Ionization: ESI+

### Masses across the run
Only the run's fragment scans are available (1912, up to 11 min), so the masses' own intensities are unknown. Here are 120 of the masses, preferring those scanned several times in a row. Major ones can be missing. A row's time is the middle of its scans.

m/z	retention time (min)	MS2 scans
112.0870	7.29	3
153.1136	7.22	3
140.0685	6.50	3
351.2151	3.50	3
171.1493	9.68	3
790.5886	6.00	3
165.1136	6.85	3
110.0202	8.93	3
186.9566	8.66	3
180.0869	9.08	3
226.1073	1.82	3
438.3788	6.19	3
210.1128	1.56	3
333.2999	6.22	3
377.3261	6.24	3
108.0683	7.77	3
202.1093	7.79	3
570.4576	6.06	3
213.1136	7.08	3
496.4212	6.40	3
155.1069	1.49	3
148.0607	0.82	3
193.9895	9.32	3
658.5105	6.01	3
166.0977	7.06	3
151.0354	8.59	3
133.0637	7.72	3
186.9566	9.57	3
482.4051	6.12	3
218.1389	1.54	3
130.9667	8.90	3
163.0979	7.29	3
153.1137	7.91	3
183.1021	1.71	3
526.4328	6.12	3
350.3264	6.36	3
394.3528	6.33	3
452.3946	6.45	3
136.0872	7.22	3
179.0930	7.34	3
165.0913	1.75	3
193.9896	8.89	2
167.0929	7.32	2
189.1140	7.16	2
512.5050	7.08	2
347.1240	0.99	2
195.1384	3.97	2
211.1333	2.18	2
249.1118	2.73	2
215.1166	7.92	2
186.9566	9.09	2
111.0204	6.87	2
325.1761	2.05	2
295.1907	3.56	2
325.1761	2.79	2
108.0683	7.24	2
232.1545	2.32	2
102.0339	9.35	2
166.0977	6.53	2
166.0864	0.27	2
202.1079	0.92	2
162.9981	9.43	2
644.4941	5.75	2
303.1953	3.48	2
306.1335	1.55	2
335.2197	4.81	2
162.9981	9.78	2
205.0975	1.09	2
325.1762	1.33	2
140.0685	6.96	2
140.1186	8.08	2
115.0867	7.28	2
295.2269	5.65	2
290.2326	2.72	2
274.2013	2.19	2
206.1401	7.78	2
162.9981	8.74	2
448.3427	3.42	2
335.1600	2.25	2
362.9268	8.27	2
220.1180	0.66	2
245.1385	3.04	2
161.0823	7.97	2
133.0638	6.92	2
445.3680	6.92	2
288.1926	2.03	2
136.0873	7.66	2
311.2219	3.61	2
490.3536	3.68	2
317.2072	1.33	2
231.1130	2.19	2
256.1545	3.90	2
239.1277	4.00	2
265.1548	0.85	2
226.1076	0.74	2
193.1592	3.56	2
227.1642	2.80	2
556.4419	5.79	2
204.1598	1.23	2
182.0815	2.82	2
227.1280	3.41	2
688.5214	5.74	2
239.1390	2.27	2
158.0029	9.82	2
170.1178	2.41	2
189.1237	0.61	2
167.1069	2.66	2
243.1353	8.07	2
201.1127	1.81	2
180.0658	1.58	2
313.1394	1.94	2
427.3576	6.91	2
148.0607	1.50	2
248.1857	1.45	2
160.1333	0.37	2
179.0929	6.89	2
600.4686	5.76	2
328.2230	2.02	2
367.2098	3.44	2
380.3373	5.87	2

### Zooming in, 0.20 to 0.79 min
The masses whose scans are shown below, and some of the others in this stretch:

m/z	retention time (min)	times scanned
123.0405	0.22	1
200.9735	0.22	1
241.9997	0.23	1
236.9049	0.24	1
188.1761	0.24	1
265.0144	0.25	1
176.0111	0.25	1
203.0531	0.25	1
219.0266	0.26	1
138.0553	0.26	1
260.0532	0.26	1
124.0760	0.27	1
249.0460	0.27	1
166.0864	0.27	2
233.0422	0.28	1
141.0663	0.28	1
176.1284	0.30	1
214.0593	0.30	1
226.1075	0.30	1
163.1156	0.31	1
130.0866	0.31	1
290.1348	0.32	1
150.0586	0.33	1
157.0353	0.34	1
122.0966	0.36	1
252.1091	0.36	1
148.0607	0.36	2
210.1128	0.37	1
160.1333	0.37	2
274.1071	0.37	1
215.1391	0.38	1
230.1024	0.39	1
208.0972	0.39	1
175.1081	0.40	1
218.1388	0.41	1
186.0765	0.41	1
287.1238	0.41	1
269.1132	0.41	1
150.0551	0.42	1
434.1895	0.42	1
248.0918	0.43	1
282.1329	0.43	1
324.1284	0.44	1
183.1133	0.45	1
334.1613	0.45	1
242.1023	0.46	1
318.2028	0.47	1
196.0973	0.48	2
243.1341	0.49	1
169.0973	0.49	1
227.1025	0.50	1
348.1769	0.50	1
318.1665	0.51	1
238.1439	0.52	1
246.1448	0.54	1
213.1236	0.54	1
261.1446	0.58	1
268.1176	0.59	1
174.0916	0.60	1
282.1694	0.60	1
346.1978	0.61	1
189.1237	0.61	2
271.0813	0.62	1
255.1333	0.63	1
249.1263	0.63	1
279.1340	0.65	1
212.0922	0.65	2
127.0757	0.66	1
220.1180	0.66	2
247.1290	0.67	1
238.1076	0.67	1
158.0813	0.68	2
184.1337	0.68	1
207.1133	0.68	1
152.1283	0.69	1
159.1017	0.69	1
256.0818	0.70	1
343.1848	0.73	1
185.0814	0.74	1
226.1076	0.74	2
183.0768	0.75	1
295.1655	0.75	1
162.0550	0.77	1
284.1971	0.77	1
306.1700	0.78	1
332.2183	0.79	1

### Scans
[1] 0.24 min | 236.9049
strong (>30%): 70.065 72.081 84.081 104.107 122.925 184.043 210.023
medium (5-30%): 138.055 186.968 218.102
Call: Formula: undetermined. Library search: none.

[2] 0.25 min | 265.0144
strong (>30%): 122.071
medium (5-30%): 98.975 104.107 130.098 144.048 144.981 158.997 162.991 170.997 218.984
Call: Reads as calcium adduct ion (CaC12H10O3Na+). A better scan would help confirm this.

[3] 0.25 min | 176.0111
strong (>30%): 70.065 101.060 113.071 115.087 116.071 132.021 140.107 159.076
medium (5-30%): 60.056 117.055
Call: Neutral losses: CO2 to 132.021. Formula: undetermined. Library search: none.

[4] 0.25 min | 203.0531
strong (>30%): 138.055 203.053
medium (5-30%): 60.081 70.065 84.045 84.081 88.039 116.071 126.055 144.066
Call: By mass alone: 138.055 C7H8NO2+, 126.055 C6H8NO2+, 84.045 C4H6NO+. Commonly read as 84.045 (glutamate or glutamine fragment), though other structures fit. Formula: undetermined. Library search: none.

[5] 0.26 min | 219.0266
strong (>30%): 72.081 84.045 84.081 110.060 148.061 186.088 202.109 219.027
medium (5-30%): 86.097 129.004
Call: By mass alone: 84.045 C4H6NO+. Commonly read as 84.045 (glutamate or glutamine fragment), though other structures fit. Formula: undetermined. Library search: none.

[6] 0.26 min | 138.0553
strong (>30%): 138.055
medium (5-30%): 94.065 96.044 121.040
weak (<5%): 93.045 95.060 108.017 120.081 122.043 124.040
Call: Tentative composition C7H8NO2+.

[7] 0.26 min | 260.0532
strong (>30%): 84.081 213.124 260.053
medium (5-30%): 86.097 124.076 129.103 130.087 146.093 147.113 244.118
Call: Likely formula C8H15NO6 ([M+K]+, ion C8H15KNO6+). This ion alone may not settle the call.
Annotated peaks:
- 84.081 C5H10N+
- 86.097 C5H12N+
- 124.076 C7H10NO+
- 130.087 C6H12NO2+
- 260.053 C8H15KNO6+ precursor

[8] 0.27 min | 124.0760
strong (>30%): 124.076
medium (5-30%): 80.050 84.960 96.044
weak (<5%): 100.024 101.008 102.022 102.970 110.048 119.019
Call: Likely formula C7H9NO ([M+H]+, ion C7H10NO+).

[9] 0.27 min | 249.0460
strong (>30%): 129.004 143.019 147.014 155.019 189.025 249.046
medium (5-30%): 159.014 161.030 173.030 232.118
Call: Neutral losses: C2H4O2 to 189.025. Formula: undetermined. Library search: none.

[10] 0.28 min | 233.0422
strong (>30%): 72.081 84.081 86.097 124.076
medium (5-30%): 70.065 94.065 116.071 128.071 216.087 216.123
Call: By mass alone: 128.071 C6H10NO2+, 116.071 C5H10NO2+, 84.081 C5H10N+, 72.081 C4H10N+, 70.065 C4H8N+. Commonly read as 84.081 (lysine or pipecolate immonium), 70.065 (proline immonium), though other structures fit. Formula: undetermined. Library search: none.

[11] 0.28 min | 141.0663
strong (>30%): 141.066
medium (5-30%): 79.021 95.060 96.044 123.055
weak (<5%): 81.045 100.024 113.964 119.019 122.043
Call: Likely formula C6H8N2O2 ([M+H]+, ion C6H9N2O2+).
Annotated peaks:
- 81.045 C4H5N2+ (C2H4O2 lost)
- 95.060 C5H7N2+ (CH2O2 lost)
- 96.044 C5H6NO+ (CH3NO lost)
- 123.055 C6H7N2O+ (H2O lost)
- 141.066 C6H9N2O2+ precursor
Chance of each structure for C6H8N2O2 [M+H]+:
- imidazole propionate, O=C(O)CCc1c[nH]cn1, p=46%
- 2-(1,2-dihydropyrazin-2-yl)acetic acid, O=C(O)CC1C=NC=CN1, p=5%
- something else, p=49%

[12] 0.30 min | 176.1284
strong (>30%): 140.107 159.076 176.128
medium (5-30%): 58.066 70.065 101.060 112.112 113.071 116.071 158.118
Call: Likely formula C8H17NO3 ([M+H]+, ion C8H18NO3+).
Annotated peaks:
- 58.066 C3H8N+
- 70.065 C4H8N+
- 101.060 C5H9O2+ (C3H9NO lost)
- 112.112 C7H14N+ (CH2O2 + H2O lost)
- 116.071 C5H10NO2+ (C3H8O lost)
- 140.107 C8H14NO+ (2 H2O lost)
- 158.118 C8H16NO2+ (H2O lost)
- 176.128 C8H18NO3+ precursor
Chance of each structure for C8H17NO3 [M+H]+:
- 5-(2-hydroxypropylamino)pentanoic acid, CC(O)CNCCCCC(=O)O, p=24%
- 5-(3-hydroxypropylamino)pentanoic acid, O=C(O)CCCCNCCCO, p=4%
- something else, p=72%

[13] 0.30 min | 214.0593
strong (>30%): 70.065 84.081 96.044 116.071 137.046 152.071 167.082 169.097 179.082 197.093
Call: Tentative composition C6H13KN3O3+. A better scan would help confirm this.

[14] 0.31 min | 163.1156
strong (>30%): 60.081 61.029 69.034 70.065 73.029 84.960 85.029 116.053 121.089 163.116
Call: Formula: undetermined. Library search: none.

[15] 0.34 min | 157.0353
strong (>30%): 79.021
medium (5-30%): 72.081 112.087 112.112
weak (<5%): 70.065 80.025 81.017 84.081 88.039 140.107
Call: Composition C4H13O2S2+; not identified further.
Annotated peaks:
- 79.021 C2H7OS+ (C2H6OS lost)

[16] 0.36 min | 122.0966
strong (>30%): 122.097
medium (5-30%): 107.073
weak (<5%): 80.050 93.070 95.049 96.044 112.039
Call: Tentatively N,N-Dimethylaniline, CN(C)c1ccccc1 (C8H11N, [M+H]+).
Annotated peaks:
- 80.050 C5H6N+ (C3H6 lost)
- 93.070 C7H9+ (CH3N lost)
- 107.073 C7H9N+•
- 122.097 C8H12N+ precursor
Chance of each structure for C8H11N [M+H]+:
- N,N-Dimethylaniline, CN(C)c1ccccc1, p=53%
- 2,4,6-Trimethylpyridine, Cc1cc(C)nc(C)c1, p=14%
- 5-ethenyl-2-methyl-1,2-dihydropyridine, C=CC1=CNC(C)C=C1, p=4%
- something else, p=29%

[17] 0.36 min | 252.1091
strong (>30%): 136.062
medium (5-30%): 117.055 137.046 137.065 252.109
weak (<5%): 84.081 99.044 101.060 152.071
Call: Tentatively Deoxyadenosine, Nc1ncnc2c1ncn2C1CC(O)C(CO)O1 (C10H13N5O3, [M+H]+).
Annotated peaks:
- 117.055 C5H9O3+
- 136.062 C5H6N5+
- 137.046 C5H5N4O+
- 252.109 C10H14N5O3+ precursor
Chance of each structure for C10H13N5O3 [M+H]+:
- Deoxyadenosine, Nc1ncnc2c1ncn2C1CC(O)C(CO)O1, p=54%
- 5'-deoxyadenosine, CC1OC(n2cnc3c(N)ncnc32)C(O)C1O, p=5%
- something else, p=41%

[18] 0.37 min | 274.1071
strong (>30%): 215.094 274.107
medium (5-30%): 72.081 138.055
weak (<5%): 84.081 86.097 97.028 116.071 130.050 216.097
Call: Ranked ion formulas (unconfirmed): C15H16NO4+, score 0.66. The first would be C15H15NO4 as [M+H]+. Under C15H16NO4+: assigned ions: 138.055 C7H8NO2+, 130.050 C5H8NO3+, 116.071 C5H10NO2+, 97.028 C5H5O2+, 84.081 C5H10N+, 72.081 C4H10N+. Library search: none.

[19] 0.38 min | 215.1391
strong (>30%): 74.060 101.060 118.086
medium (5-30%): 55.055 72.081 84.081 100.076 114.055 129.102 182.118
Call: Likely formula C10H18N2O3 ([M+H]+, ion C10H19N2O3+). Likely class: Carboxylic acids and derivatives.
Annotated peaks:
- 55.055 C4H7+
- 72.081 C4H10N+
- 74.060 C3H8NO+
- 84.081 C5H10N+
- 100.076 C5H10NO+
- 101.060 C5H9O2+
- 114.055 C5H8NO2+
- 118.086 C5H12NO2+ (C5H7NO lost)
- 129.102 C6H13N2O+ (C4H6O2 lost)

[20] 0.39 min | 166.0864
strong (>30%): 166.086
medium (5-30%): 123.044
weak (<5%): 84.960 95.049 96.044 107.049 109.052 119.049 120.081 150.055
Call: Likely formula C9H11NO2 ([M+H]+, ion C9H12NO2+).
Annotated peaks:
- 95.049 C6H7O+ (C3H5NO lost)
- 96.044 C5H6NO+ (C4H6O lost)
- 107.049 C7H7O+ (C2H5NO lost)
- 109.052 C6H7NO+•
- 119.049 C8H7O+ (CH5NO lost)
- 120.081 C8H10N+ (CH2O2 lost)
- 123.044 C7H7O2+ (C2H5N lost)
- 150.055 C8H8NO2+ (CH4 lost)
- 166.086 C9H12NO2+ precursor
Chance of each structure for C9H11NO2 [M+H]+:
- Phenylalanine, NC(Cc1ccccc1)C(=O)O, p=17%
- something else, p=83%

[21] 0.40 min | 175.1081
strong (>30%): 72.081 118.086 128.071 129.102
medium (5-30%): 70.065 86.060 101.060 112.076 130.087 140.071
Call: Composition C7H15N2O3+; not identified further. Likely class: Carboxylic acids and derivatives. Possibly formed in the source.
Annotated peaks:
- 70.065 C4H8N+
- 72.081 C4H10N+
- 86.060 C4H8NO+ (C3H7NO2 lost)
- 101.060 C5H9O2+ (C2H6N2O lost)
- 112.076 C6H10NO+ (CH5NO2 lost)
- 118.086 C5H12NO2+ (C2H3NO lost)
- 128.071 C6H10NO2+ (CH5NO lost)
- 129.102 C6H13N2O+ (CH2O2 lost)
- 130.087 C6H12NO2+ (CH3NO lost)
- 140.071 C7H10NO2+ (H2O + NH3 lost)

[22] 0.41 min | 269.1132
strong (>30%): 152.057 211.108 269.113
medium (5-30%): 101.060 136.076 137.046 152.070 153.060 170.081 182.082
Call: Composition C12H17N2O5+; not identified further. Likely class: Carboxylic acids and derivatives.
Annotated peaks:
- 101.060 C5H9O2+
- 136.076 C8H10NO+
- 152.070 C8H10NO2+
- 170.081 C8H12NO3+ (C4H5NO2 lost)
- 182.082 C9H12NO3+ (C3H5NO2 lost)
- 211.108 C10H15N2O3+ (C2H2O2 lost)
- 269.113 C12H17N2O5+ precursor

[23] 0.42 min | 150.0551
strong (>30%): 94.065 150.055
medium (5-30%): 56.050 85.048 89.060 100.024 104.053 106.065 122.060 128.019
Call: Composition C8H8NO2+; not identified further.

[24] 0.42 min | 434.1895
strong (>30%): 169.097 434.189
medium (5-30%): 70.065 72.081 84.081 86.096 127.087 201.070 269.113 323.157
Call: Likely formula C17H31N5O4S2 ([M+H]+, ion C17H32N5O4S2+). A better scan would help confirm this.
Annotated peaks:
- 70.065 C4H8N+
- 72.081 C4H10N+
- 84.081 C5H10N+
- 86.096 C5H12N+
- 127.087 C6H11N2O+
- 169.097 C8H13N2O2+
- 269.113 C10H15N5O4+•
- 323.157 C12H27N4O2S2+
- 434.189 C17H32N5O4S2+ precursor

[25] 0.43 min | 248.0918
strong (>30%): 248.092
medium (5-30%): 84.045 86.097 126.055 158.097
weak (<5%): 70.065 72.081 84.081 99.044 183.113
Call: Tentative composition C13H14NO4+.
Annotated peaks:
- 70.065 C4H8N+
- 84.045 C4H6NO+
- 84.081 C5H10N+
- 99.044 C5H7O2+
- 126.055 C6H8NO2+
- 158.097 C11H12N+ (C2H2O4 lost)
- 248.092 C13H14NO4+ precursor

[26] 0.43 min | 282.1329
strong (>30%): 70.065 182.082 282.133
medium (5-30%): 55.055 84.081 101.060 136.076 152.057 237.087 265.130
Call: Tentative composition C14H20NO5+.
Annotated peaks:
- 55.055 C4H7+
- 70.065 C4H8N+
- 84.081 C5H10N+
- 101.060 C5H9O2+
- 136.076 C8H10NO+
- 182.082 C9H12NO3+
- 282.133 C14H20NO5+ precursor

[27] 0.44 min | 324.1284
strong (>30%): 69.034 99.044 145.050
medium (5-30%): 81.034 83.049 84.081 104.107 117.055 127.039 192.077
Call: Tentative composition C12H22NO9+.
Annotated peaks:
- 69.034 C4H5O+
- 81.034 C5H5O+
- 83.049 C5H7O+
- 99.044 C5H7O2+
- 117.055 C5H9O3+
- 127.039 C6H7O3+
- 145.050 C6H9O4+

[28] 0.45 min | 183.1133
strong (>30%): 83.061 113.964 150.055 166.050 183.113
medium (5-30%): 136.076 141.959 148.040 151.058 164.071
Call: Tentative composition C9H15N2O2+. This ion alone may not settle the call. Much of the strong signal is not assigned to this ion.

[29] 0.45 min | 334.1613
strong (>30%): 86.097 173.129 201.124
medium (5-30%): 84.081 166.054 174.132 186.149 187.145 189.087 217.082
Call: Likely formula C13H23N3O7 ([M+H]+, ion C13H24N3O7+). Likely class: Polypeptides.
Annotated peaks:
- 84.081 C5H10N+
- 86.097 C5H12N+
- 173.129 C8H17N2O2+
- 186.149 C10H20NO2+
- 187.145 C9H19N2O2+
- 189.087 C7H13N2O4+
- 201.124 C9H17N2O3+
- 217.082 C8H13N2O5+
Chance of each structure for C13H23N3O7 [M+H]+:
- Ser-Leu-Asp, CC(C)CC(NC(=O)C(N)CO)C(=O)NC(CC(=O)O)C(=O)O, p=11%
- Ser-Ile-Asp, CCC(C)C(NC(=O)C(N)CO)C(=O)NC(CC(=O)O)C(=O)O, p=3%
- something else, p=86%

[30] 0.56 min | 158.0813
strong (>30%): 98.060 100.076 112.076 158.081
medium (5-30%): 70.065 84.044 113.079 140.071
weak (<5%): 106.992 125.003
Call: Likely formula C7H11NO3 ([M+H]+, ion C7H12NO3+).
Annotated peaks:
- 70.065 C4H8N+ (C3H4O3 lost)
- 84.044 C4H6NO+ (C3H6O2 lost)
- 98.060 C5H8NO+ (C2H4O2 lost)
- 100.076 C5H10NO+ (C2H2O2 lost)
- 112.076 C6H10NO+ (CH2O2 lost)
- 140.071 C7H10NO2+ (H2O lost)
- 158.081 C7H12NO3+ precursor
Chance of each structure for C7H11NO3 [M+H]+:
- 1-ethyl-5-oxopyrrolidine-2-carboxylic acid, CCN1C(=O)CCC1C(=O)O, p=16%
- N-acetylproline, CC(=O)N1CCCC1C(=O)O, p=3%
- something else, p=81%

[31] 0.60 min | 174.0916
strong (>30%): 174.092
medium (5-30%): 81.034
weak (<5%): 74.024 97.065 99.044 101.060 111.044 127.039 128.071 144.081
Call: Composition C11H12NO+; not identified further.
Annotated peaks:
- 81.034 C5H5O+ (C6H7N lost)
- 97.065 C6H9O+ (C5H3N lost)
- 174.092 C11H12NO+ precursor

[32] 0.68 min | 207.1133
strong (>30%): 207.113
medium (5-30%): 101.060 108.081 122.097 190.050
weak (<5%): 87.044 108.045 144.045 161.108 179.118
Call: Composition C11H15N2O2+; not identified further.
Annotated peaks:
- 87.044 C4H7O2+
- 101.060 C5H9O2+
- 108.045 C6H6NO+ (C5H9NO lost)
- 108.081 C7H10N+ (C4H5NO2 lost)
- 122.097 C8H12N+ (C3H3NO2 lost)
- 144.045 C9H6NO+
- 161.108 C10H13N2+ (CH2O2 lost)
- 179.118 C10H15N2O+ (CO lost)
- 207.113 C11H15N2O2+ precursor

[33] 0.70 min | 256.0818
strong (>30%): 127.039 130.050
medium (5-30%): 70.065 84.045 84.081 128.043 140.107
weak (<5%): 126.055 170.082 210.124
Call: Likely formula C11H13NO6 ([M+H]+, ion C11H14NO6+). Likely class: Carboxylic acids and derivatives.
Annotated peaks:
- 70.065 C4H8N+
- 84.045 C4H6NO+
- 84.081 C5H10N+
- 126.055 C6H8NO2+
- 127.039 C6H7O3+
- 130.050 C5H8NO3+
- 140.107 C8H14NO+
- 170.082 C8H12NO3+ (C3H2O3 lost)
Chance of each structure for C11H13NO6 [M+H]+:
- Cc1occc(=O)c1OC(=O)CCC(N)C(=O)O (in silico), p=13%
- something else, p=87%

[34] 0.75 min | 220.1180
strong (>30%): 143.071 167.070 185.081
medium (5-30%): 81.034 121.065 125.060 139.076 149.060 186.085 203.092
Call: Composition C9H18NO5+; not identified further.
Annotated peaks:
- 81.034 C5H5O+
- 121.065 C8H9O+
- 125.060 C7H9O2+
- 139.076 C8H11O2+
- 143.071 C7H11O3+ (C2H7NO2 lost)
- 149.060 C9H9O2+
- 167.070 C9H11O3+ (2 H2O + NH3 lost)
- 185.081 C9H13O4+ (H2O + NH3 lost)
- 203.092 C9H15O5+ (NH3 lost)

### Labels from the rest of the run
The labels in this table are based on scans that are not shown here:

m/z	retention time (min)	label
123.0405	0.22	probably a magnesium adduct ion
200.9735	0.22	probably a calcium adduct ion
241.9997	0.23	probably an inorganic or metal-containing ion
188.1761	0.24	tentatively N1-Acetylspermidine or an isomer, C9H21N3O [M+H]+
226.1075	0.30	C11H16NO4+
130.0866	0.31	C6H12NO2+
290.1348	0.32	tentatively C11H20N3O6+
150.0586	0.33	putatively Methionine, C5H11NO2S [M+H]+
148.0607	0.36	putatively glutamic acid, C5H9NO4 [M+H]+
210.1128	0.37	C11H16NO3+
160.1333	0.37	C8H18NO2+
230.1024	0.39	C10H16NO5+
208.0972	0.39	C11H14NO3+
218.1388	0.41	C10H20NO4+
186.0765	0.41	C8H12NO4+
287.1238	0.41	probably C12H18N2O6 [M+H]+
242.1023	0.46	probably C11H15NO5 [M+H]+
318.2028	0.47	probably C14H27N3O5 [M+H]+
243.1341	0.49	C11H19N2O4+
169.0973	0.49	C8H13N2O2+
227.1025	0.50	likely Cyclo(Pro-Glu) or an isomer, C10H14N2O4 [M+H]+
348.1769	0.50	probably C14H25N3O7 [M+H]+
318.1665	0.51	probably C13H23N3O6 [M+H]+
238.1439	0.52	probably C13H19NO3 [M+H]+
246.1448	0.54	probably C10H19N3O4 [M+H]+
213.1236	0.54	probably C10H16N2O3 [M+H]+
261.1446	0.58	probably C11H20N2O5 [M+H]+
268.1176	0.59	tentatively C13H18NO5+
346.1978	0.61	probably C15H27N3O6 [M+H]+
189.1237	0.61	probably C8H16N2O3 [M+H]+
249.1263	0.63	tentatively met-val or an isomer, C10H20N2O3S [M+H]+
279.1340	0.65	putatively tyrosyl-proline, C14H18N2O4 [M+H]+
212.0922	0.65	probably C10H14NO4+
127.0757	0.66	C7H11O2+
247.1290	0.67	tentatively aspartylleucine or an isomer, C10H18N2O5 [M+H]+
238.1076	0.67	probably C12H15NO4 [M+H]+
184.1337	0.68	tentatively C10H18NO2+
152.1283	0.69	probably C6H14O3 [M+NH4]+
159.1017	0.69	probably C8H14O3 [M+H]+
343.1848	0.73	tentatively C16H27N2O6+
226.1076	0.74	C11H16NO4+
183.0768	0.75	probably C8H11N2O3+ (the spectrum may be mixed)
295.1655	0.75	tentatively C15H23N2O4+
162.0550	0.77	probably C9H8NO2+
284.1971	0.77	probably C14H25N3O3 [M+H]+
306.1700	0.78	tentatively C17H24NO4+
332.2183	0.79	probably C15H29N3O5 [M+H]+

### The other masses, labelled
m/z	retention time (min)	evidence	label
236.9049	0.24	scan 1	not assigned
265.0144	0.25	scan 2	probably a calcium adduct ion
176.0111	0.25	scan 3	not assigned
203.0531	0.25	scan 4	not assigned
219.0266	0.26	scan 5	not assigned
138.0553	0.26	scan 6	tentatively C7H8NO2+
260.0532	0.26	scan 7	probably C8H15NO6 [M+K]+
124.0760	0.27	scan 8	probably C7H9NO [M+H]+
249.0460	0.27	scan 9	not assigned
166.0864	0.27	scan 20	probably C9H11NO2 [M+H]+
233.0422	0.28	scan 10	not assigned
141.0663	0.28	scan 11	probably C6H8N2O2 [M+H]+
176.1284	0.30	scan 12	probably C8H17NO3 [M+H]+
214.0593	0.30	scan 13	tentatively C6H13KN3O3+
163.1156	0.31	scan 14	not assigned
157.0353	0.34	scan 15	C4H13O2S2+
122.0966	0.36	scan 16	tentatively N,N-Dimethylaniline, C8H11N [M+H]+, usually a lab contaminant
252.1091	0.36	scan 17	tentatively Deoxyadenosine, C10H13N5O3 [M+H]+
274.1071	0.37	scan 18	not assigned
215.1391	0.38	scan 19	probably C10H18N2O3 [M+H]+
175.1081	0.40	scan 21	C7H15N2O3+
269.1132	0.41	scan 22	C12H17N2O5+
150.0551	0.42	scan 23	probably C8H8NO2+
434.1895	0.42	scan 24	probably C17H31N5O4S2 [M+H]+
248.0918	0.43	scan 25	tentatively C13H14NO4+
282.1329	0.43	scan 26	tentatively C14H20NO5+
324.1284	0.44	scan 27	tentatively C12H22NO9+
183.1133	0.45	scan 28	tentatively C9H15N2O2+ (the spectrum may be mixed)
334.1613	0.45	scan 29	probably C13H23N3O7 [M+H]+
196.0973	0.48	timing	probably [M+H-NH3]+ of the molecule that gives 213.1236 (C10H16N2O3)
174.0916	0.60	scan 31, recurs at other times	C11H12NO+ (perhaps background, or a peak's tail)
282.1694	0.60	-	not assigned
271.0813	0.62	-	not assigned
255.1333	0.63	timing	probably [M+NH4]+ of the molecule that gives 238.1076 (C12H15NO4)
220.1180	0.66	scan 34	C9H18NO5+
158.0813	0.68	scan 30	probably C7H11NO3 [M+H]+
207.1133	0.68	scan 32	C11H15N2O2+
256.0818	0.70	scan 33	probably C11H13NO6 [M+H]+
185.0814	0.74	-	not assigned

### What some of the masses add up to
- At 0.54 min, 2 masses probably come from one molecule, C10H16N2O3: 213.1236 [M+H]+ and 196.0973 [M+H-NH3]+.
- At 0.67 min, 2 masses probably come from one molecule, C12H15NO4: 238.1076 [M+H]+ and 255.1333 [M+NH4]+.